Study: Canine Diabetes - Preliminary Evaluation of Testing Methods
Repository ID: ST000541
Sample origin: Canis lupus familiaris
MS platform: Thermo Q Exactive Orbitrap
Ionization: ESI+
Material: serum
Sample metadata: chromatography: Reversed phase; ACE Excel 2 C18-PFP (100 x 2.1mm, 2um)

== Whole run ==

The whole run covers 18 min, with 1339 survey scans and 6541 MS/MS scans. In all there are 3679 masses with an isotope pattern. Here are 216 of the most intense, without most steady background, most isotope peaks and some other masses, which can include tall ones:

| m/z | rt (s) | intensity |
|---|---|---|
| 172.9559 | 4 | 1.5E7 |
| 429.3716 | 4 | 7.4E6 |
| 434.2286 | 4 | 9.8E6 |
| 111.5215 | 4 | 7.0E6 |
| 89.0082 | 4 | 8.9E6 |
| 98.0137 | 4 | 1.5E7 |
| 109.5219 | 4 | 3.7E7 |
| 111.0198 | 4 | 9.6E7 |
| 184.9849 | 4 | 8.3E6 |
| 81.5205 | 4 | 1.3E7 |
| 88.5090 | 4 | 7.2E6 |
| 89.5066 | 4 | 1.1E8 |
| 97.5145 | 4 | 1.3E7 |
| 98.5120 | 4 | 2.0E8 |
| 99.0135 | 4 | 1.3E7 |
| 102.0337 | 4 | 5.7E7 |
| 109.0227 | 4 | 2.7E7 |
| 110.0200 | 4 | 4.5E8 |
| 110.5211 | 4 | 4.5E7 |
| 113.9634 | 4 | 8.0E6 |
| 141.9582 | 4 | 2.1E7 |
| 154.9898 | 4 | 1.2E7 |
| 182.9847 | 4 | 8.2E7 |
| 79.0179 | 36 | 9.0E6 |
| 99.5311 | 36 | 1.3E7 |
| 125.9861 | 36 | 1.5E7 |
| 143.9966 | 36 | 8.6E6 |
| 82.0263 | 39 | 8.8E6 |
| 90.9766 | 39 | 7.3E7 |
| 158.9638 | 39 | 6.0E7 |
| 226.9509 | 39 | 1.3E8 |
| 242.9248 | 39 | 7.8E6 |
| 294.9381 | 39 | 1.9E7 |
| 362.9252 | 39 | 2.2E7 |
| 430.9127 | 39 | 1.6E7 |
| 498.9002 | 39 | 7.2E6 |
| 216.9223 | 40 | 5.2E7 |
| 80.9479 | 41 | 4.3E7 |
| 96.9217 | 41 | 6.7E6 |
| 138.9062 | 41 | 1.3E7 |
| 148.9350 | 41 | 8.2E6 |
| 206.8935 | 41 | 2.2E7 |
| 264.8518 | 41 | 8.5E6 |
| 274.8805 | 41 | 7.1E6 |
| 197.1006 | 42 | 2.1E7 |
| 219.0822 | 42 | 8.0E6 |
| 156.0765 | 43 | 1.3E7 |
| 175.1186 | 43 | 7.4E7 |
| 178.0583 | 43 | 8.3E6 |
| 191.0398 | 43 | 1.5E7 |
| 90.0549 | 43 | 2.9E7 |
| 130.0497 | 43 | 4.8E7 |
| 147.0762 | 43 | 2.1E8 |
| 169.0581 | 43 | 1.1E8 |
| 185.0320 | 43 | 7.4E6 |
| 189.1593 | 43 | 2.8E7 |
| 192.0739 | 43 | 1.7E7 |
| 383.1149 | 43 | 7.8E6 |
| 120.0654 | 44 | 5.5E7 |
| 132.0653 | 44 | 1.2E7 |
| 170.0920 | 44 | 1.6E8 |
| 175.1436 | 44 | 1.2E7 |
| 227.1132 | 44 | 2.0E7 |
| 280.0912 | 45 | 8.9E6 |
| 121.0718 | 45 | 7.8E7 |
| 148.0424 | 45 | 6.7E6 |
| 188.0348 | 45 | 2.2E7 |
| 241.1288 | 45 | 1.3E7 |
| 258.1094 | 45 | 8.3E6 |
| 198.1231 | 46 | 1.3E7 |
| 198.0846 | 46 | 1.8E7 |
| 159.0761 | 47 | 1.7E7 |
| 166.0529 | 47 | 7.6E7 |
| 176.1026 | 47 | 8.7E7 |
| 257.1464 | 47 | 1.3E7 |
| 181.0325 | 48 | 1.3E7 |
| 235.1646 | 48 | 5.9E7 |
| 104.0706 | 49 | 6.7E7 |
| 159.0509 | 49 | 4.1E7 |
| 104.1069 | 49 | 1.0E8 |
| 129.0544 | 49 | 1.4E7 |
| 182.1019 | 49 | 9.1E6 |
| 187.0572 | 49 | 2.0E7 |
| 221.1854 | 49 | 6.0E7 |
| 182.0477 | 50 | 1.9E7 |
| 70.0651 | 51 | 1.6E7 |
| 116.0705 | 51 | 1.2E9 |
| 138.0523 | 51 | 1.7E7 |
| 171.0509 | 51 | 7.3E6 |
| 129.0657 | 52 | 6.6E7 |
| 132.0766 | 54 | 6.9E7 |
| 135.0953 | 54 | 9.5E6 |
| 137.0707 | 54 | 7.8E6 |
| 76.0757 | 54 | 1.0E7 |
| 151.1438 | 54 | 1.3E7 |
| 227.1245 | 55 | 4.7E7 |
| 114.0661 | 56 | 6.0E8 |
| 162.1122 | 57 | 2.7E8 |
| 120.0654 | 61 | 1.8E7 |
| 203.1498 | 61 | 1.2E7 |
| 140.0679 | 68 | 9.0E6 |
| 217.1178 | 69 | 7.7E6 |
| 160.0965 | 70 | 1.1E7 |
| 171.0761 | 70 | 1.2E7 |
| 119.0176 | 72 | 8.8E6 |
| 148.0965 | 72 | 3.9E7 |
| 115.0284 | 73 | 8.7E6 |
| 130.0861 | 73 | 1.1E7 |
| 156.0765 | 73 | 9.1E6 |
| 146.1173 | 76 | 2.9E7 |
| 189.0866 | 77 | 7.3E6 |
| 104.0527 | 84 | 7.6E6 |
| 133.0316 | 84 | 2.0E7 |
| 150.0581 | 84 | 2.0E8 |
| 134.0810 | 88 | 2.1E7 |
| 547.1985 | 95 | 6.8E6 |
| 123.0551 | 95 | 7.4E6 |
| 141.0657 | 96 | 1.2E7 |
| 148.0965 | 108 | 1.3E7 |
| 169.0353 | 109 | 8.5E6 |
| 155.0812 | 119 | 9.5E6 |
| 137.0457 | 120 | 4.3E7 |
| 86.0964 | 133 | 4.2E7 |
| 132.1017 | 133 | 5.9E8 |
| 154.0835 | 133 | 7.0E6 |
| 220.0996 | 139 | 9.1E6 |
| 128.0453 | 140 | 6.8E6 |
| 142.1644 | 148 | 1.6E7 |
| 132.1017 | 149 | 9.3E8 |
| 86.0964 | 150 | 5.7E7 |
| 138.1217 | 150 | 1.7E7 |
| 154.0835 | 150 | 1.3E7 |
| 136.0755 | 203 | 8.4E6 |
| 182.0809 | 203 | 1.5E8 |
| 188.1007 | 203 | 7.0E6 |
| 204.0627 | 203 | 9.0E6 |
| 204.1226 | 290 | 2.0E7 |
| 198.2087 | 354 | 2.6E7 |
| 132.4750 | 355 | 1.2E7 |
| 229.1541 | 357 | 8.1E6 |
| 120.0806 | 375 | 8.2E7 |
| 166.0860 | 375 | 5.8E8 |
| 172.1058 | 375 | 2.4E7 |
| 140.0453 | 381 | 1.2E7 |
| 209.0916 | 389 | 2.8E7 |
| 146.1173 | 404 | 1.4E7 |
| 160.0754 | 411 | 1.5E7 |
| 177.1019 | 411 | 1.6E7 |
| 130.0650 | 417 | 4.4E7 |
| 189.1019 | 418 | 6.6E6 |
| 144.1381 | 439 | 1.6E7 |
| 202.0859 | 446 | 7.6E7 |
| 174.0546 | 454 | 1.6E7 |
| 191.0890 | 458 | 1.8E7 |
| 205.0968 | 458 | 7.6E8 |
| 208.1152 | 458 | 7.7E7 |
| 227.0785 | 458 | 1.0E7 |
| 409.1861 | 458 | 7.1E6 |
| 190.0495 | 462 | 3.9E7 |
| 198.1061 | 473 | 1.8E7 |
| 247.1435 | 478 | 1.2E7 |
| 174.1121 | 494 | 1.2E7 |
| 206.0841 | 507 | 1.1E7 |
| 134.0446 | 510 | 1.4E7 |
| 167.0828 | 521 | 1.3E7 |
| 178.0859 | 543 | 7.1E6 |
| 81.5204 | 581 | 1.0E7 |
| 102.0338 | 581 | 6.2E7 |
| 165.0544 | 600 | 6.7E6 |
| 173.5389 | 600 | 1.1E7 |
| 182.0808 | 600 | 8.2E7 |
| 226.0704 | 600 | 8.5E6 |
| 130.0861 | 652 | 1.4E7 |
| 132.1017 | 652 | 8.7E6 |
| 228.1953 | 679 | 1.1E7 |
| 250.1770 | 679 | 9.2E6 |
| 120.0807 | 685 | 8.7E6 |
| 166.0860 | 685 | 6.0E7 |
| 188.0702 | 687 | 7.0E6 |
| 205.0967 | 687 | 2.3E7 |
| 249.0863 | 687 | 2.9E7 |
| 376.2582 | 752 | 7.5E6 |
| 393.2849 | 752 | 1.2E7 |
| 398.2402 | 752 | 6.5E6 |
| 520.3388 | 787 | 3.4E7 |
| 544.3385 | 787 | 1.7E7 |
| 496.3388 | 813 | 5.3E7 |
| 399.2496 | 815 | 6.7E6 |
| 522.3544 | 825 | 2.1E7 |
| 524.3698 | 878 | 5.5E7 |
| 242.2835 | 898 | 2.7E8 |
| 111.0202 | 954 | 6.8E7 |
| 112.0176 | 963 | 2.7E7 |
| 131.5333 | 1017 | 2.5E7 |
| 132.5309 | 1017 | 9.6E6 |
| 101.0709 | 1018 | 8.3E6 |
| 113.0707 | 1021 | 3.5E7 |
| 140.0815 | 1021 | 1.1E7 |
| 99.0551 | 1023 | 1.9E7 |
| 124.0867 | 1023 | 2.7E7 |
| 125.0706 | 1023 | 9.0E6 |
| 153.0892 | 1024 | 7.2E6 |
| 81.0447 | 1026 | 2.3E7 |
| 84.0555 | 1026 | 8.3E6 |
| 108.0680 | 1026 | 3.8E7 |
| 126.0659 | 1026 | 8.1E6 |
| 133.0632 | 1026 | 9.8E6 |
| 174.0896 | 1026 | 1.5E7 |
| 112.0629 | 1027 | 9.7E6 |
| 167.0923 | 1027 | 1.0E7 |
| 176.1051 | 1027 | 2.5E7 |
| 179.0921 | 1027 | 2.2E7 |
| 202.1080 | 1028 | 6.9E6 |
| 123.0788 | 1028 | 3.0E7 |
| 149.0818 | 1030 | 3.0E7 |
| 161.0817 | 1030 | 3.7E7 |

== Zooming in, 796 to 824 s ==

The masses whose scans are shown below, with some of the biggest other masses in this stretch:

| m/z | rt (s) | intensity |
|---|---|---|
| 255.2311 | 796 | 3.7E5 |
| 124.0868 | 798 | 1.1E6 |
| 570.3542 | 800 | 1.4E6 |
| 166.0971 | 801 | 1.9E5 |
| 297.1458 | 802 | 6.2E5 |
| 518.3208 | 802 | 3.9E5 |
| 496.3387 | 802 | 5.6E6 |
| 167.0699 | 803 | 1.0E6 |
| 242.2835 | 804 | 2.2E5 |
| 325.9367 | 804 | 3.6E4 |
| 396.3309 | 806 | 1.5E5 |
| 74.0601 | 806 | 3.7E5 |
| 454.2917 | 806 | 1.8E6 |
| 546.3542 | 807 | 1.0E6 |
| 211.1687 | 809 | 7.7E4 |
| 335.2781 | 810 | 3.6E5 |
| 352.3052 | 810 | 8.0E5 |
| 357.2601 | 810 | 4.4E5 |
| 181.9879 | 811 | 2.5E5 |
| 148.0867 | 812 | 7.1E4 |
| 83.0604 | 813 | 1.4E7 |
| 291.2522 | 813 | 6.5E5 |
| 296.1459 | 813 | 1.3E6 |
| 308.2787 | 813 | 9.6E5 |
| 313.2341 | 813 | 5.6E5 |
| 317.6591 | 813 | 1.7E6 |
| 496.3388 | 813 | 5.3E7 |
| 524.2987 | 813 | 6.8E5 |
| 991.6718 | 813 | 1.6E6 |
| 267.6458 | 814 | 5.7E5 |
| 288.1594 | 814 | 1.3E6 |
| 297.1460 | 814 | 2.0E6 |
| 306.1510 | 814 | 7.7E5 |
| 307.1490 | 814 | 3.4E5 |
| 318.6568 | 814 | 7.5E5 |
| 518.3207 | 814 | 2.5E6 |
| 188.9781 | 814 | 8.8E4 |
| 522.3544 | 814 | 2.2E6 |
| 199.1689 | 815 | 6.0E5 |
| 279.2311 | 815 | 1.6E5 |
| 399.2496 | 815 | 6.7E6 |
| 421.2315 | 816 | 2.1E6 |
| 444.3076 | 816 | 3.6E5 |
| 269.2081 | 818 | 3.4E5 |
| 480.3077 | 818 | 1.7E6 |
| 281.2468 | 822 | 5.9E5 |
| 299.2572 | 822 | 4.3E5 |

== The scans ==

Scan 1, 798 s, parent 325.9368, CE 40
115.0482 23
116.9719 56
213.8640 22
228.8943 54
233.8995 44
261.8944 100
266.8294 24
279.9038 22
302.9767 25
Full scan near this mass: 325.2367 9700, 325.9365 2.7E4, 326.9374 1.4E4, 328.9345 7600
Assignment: Reads as inorganic or metal-containing ion. Estimated probability 0.65.

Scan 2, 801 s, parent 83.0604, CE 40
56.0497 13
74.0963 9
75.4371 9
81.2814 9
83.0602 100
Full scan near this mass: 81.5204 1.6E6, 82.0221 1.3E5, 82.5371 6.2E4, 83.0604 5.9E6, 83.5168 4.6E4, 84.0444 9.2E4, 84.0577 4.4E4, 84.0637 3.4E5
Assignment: Likely formula C4H6N2 ([M+H]+, ion C4H7N2+).

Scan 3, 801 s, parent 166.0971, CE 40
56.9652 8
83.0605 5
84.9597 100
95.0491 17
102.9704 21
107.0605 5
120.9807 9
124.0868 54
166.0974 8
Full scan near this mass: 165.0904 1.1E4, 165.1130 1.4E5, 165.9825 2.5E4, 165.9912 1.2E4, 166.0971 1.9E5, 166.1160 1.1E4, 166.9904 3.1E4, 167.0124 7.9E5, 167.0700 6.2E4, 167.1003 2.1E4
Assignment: Tentative composition C8H12N3O+. This spectrum alone may not be enough to confirm it. Much of the strong signal is not assigned to this ion.

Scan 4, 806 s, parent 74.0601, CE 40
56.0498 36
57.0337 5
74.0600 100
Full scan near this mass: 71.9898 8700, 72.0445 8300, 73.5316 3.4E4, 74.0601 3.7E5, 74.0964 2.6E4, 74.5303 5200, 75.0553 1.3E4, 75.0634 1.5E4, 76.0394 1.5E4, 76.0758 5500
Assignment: Likely formula C3H7NO ([M+H]+, ion C3H8NO+). Estimated probability 0.95.
Ranked candidates for C3H7NO [M+H]+: Aminoacetone, CC(=O)CN (27%); Acetone oxime, CC(C)=NO (6%); N-Methylacetamide, CNC(C)=O (3%); 3-Aminopropanal, NCCC=O (3%); something else (61%)
Peak assignments: m/z 56.0498 C3H6N+; m/z 57.0337 C3H5O+; m/z 74.0600 C3H8NO+ (precursor)

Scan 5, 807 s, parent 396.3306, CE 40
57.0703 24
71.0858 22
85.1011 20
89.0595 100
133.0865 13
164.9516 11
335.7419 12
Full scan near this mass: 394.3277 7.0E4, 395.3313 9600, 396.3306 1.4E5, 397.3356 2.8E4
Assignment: [M+NH4]+ of C20H42O6; a weak lead is 2-[2-[2-[2-(2-decoxyethoxy)ethoxy]ethoxy]ethoxy]ethanol, CCCCCCCCCCOCCOCCOCCOCCOCCO or something close to it. Estimated probability 0.62.
Peak assignments: m/z 57.0703 C4H9+; m/z 71.0858 C5H11+; m/z 85.1011 C6H13+; m/z 89.0595 C4H9O2+; m/z 133.0865 C6H13O3+

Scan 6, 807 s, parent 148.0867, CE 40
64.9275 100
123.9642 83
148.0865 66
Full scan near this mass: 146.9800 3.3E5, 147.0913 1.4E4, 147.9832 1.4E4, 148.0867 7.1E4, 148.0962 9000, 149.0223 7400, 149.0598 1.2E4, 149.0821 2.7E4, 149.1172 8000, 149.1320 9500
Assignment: Reads as inorganic or metal-containing ion. This scan alone may not settle the call. Estimated probability 0.78.

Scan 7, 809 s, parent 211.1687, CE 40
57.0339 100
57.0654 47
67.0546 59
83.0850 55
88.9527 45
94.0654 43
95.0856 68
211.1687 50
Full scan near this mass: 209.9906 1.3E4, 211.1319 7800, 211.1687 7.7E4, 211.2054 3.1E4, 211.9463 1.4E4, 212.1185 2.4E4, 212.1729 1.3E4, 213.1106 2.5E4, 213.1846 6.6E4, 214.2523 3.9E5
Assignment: Likely formula C13H22O2 ([M+H]+, ion C13H23O2+). Estimated probability 0.70.
Ranked candidates for C13H22O2 [M+H]+: 1,5-Dimethyl-1-vinylhex-4-enyl propionate, C=CC(C)(CCC=C(C)C)OC(=O)CC (29%); Bornyl propanoate, CCC(=O)OC1CC2CCC1(C)C2(C)C (8%); [(1E,3E)-3,7-dimethylocta-1,3-dienyl] propanoate, CCC(=O)OC=CC(C)=CCCC(C)C (5%); something else (58%)
Peak assignments: m/z 57.0339 C3H5O+; m/z 67.0546 C5H7+; m/z 83.0850 C6H11+; m/z 95.0856 C7H11+; m/z 211.1687 C13H23O2+ (precursor)

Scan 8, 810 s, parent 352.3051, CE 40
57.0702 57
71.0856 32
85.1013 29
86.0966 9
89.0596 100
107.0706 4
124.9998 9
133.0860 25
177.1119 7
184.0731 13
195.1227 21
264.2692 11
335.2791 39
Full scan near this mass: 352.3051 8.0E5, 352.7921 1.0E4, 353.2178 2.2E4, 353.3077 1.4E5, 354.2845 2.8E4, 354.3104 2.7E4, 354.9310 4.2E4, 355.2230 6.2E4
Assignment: [M+NH4]+ of C18H38O5; a weak lead is 2-[2-[2-(2-decoxyethoxy)ethoxy]ethoxy]ethanol, CCCCCCCCCCOCCOCCOCCOCCO or something close to it. Estimated probability 0.56. Class: Organooxygen compounds.
Peak assignments: m/z 57.0702 C4H9+; m/z 71.0856 C5H11+; m/z 85.1013 C6H13+; m/z 107.0706 C4H11O3+; m/z 195.1227 C8H19O5+; m/z 335.2791 C18H39O5+

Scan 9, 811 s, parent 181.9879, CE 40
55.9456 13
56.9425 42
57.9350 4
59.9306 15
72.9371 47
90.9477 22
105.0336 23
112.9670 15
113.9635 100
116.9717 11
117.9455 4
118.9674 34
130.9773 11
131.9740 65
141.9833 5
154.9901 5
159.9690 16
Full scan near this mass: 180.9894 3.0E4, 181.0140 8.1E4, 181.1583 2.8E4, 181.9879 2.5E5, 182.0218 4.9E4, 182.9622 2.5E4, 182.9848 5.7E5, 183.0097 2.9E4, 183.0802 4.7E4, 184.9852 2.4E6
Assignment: Reads as inorganic or metal-containing ion. Estimated probability 0.80.

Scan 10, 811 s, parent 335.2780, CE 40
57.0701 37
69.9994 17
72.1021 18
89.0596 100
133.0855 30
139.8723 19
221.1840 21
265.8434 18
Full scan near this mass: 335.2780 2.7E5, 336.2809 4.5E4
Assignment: Elutes with scan 8, and together they fit one molecule, C18H38O5, as [M+NH4]+ there and [M+H]+ here. [M+H]+ of C18H38O5; a weak lead is 2-[2-[2-(2-decoxyethoxy)ethoxy]ethoxy]ethanol, CCCCCCCCCCOCCOCCOCCOCCO or something close to it. Estimated probability 0.60. Class: Organooxygen compounds.
Peak assignments: m/z 57.0701 C4H9+

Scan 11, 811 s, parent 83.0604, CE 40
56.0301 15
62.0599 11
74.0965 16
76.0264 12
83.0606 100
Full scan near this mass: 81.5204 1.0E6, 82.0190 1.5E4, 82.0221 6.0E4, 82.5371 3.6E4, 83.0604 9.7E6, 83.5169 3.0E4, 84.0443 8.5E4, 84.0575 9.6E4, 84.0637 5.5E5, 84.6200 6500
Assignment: Tentative composition C4H7N2+.

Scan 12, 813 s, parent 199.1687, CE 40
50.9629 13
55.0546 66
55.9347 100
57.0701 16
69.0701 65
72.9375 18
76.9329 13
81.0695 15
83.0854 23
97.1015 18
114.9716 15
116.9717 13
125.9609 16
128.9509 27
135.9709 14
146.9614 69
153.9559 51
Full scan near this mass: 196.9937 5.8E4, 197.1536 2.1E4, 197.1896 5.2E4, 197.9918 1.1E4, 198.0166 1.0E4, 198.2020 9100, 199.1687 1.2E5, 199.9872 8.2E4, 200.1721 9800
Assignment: The ion is C12H23O2+. Much of the strong signal is not assigned to this ion.

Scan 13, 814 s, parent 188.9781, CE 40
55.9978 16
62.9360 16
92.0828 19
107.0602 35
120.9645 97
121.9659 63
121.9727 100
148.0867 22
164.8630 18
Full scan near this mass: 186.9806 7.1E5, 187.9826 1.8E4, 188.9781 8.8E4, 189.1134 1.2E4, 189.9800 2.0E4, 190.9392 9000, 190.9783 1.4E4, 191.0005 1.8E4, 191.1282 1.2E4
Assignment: Reads as inorganic or metal-containing ion. Estimated probability 0.80.

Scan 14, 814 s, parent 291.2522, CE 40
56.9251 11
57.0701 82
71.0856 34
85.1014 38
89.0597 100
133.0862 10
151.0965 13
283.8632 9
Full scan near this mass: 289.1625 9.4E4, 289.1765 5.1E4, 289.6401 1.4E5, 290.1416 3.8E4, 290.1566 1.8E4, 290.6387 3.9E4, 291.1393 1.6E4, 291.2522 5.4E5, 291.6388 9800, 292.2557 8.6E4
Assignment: Likely 2-[2-(2-decoxyethoxy)ethoxy]ethanol, CCCCCCCCCCOCCOCCOCCO or a close isomer (C16H34O4, [M+H]+). Estimated probability 0.72. Class: Organooxygen compounds.
Peak assignments: m/z 57.0701 C4H9+; m/z 71.0856 C5H11+; m/z 85.1014 C6H13+; m/z 151.0965 C6H15O4+

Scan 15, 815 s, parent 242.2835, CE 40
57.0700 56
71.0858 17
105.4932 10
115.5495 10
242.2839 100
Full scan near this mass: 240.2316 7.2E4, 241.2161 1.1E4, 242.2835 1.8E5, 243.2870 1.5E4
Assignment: The ion is C16H36N+. Estimated probability 1.00. Class: Organonitrogen compounds.
Peak assignments: m/z 57.0700 C4H9+; m/z 71.0858 C5H11+; m/z 242.2839 C16H36N+ (precursor)

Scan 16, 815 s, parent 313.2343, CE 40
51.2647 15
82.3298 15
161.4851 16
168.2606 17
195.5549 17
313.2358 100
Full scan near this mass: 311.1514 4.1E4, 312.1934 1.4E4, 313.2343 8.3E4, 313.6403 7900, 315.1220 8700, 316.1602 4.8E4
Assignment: Appears at about the same time as scan 14, and together they fit one molecule, C16H34O4, as [M+H]+ there and [M+Na]+ here. That would make the ion C16H34NaO4+.

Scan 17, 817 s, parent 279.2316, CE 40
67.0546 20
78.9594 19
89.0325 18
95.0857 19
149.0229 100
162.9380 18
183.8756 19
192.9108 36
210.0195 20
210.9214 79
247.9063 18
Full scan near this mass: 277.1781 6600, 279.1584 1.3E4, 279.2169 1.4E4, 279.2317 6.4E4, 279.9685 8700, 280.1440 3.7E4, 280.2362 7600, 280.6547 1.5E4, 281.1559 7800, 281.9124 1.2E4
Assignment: The ion is C18H31O2+. This scan alone may not settle the call. Much of the strong signal is not assigned to this ion.

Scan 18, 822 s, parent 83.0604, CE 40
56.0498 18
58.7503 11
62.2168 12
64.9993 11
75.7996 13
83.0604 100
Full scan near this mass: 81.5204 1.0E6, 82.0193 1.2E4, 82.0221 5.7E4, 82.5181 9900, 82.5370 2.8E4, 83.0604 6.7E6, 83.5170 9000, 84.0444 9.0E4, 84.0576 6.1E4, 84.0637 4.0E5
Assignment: The ion is C4H7N2+. This scan alone may not settle the call.

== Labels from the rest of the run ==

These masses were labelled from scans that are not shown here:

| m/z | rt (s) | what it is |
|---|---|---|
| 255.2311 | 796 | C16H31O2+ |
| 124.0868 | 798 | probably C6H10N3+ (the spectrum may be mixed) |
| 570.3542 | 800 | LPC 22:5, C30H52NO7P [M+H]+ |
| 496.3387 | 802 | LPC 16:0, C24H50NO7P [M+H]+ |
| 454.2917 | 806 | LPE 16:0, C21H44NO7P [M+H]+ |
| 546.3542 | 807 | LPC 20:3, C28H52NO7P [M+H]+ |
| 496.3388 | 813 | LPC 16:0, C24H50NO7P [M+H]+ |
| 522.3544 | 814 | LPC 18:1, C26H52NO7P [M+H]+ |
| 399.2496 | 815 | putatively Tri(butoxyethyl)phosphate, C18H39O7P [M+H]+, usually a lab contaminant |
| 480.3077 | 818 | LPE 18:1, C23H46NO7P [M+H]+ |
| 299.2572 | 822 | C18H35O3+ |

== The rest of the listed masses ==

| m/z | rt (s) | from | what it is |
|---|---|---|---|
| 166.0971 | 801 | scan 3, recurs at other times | tentatively C8H12N3O+ (the spectrum may be mixed) (perhaps background, or a peak's tail) |
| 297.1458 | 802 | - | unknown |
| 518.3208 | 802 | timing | probably [M+Na]+ of the molecule that gives 496.3387 (LPC 16:0) |
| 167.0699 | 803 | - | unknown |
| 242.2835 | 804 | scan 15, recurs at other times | C16H36N+ (perhaps background, or a peak's tail) |
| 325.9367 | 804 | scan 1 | probably an inorganic or metal-containing ion |
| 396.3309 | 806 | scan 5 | tentatively 2-[2-[2-[2-(2-decoxyethoxy)ethoxy]ethoxy]ethoxy]ethanol or an isomer, C20H42O6 [M+NH4]+, usually a lab contaminant |
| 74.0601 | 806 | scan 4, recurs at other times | probably C3H7NO [M+H]+ (perhaps background, or a peak's tail) |
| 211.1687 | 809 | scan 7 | probably C13H22O2 [M+H]+ |
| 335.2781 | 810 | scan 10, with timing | probably [M+H]+ of the molecule that gives 352.3052 (C18H38O5), usually a lab contaminant |
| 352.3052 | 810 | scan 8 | tentatively 2-[2-[2-(2-decoxyethoxy)ethoxy]ethoxy]ethanol or an isomer, C18H38O5 [M+NH4]+, usually a lab contaminant |
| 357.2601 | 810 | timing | probably [M+Na]+ of the molecule that gives 352.3052 (C18H38O5), usually a lab contaminant |
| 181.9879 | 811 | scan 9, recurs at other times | probably an inorganic or metal-containing ion (perhaps background, or a peak's tail) |
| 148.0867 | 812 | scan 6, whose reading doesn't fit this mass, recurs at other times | unknown (perhaps background, or a peak's tail) |
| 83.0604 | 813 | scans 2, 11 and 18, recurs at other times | probably C4H6N2 [M+H]+ (perhaps background, or a peak's tail) |
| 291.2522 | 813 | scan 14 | likely 2-[2-(2-decoxyethoxy)ethoxy]ethanol or an isomer, C16H34O4 [M+H]+, usually a lab contaminant |
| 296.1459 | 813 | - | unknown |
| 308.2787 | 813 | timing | probably [M+NH4]+ of the molecule that gives 291.2522 (likely 2-[2-(2-decoxyethoxy)ethoxy]ethanol or an isomer), usually a lab contaminant |
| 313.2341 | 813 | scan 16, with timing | probably [M+Na]+ of the molecule that gives 291.2522 (likely 2-[2-(2-decoxyethoxy)ethoxy]ethanol or an isomer), usually a lab contaminant |
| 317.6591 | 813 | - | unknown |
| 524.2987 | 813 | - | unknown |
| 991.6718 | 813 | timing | probably [2M+H]+ of the molecule that gives 496.3388 (LPC 16:0) |
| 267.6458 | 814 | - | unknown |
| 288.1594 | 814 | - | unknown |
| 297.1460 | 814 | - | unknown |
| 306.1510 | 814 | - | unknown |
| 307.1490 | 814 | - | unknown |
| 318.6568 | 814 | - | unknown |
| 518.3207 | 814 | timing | probably [M+Na]+ of the molecule that gives 496.3388 (LPC 16:0) |
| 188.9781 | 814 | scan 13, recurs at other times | probably an inorganic or metal-containing ion (perhaps background, or a peak's tail) |
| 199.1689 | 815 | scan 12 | probably C12H23O2+ (the spectrum may be mixed) |
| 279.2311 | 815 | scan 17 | probably C18H31O2+ (the spectrum may be mixed) |
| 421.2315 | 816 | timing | probably [M+Na]+ of the molecule that gives 399.2496 (putatively Tri(butoxyethyl)phosphate), usually a lab contaminant |
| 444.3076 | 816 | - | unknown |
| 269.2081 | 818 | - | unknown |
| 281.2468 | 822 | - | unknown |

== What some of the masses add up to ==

- At 802 s, 2 masses probably come from one molecule, LPC 16:0 (C24H50NO7P): 496.3387 [M+H]+ and 518.3208 [M+Na]+.
- At 810 s, 3 masses probably come from one molecule, tentatively 2-[2-[2-(2-decoxyethoxy)ethoxy]ethoxy]ethanol or an isomer (C18H38O5), usually a lab contaminant: 352.3052 [M+NH4]+, 335.2781 [M+H]+ and 357.2601 [M+Na]+.
- At 813 s, 3 masses probably come from one molecule, likely 2-[2-(2-decoxyethoxy)ethoxy]ethanol or an isomer (C16H34O4), usually a lab contaminant: 291.2522 [M+H]+, 313.2341 [M+Na]+ and 308.2787 [M+NH4]+.
- At 813 s, 3 masses probably come from one molecule, LPC 16:0 (C24H50NO7P): 496.3388 [M+H]+, 518.3207 [M+Na]+ and 991.6718 [2M+H]+.
- At 815 s, 2 masses probably come from one molecule, putatively Tri(butoxyethyl)phosphate (C18H39O7P), usually a lab contaminant: 399.2496 [M+H]+ and 421.2315 [M+Na]+.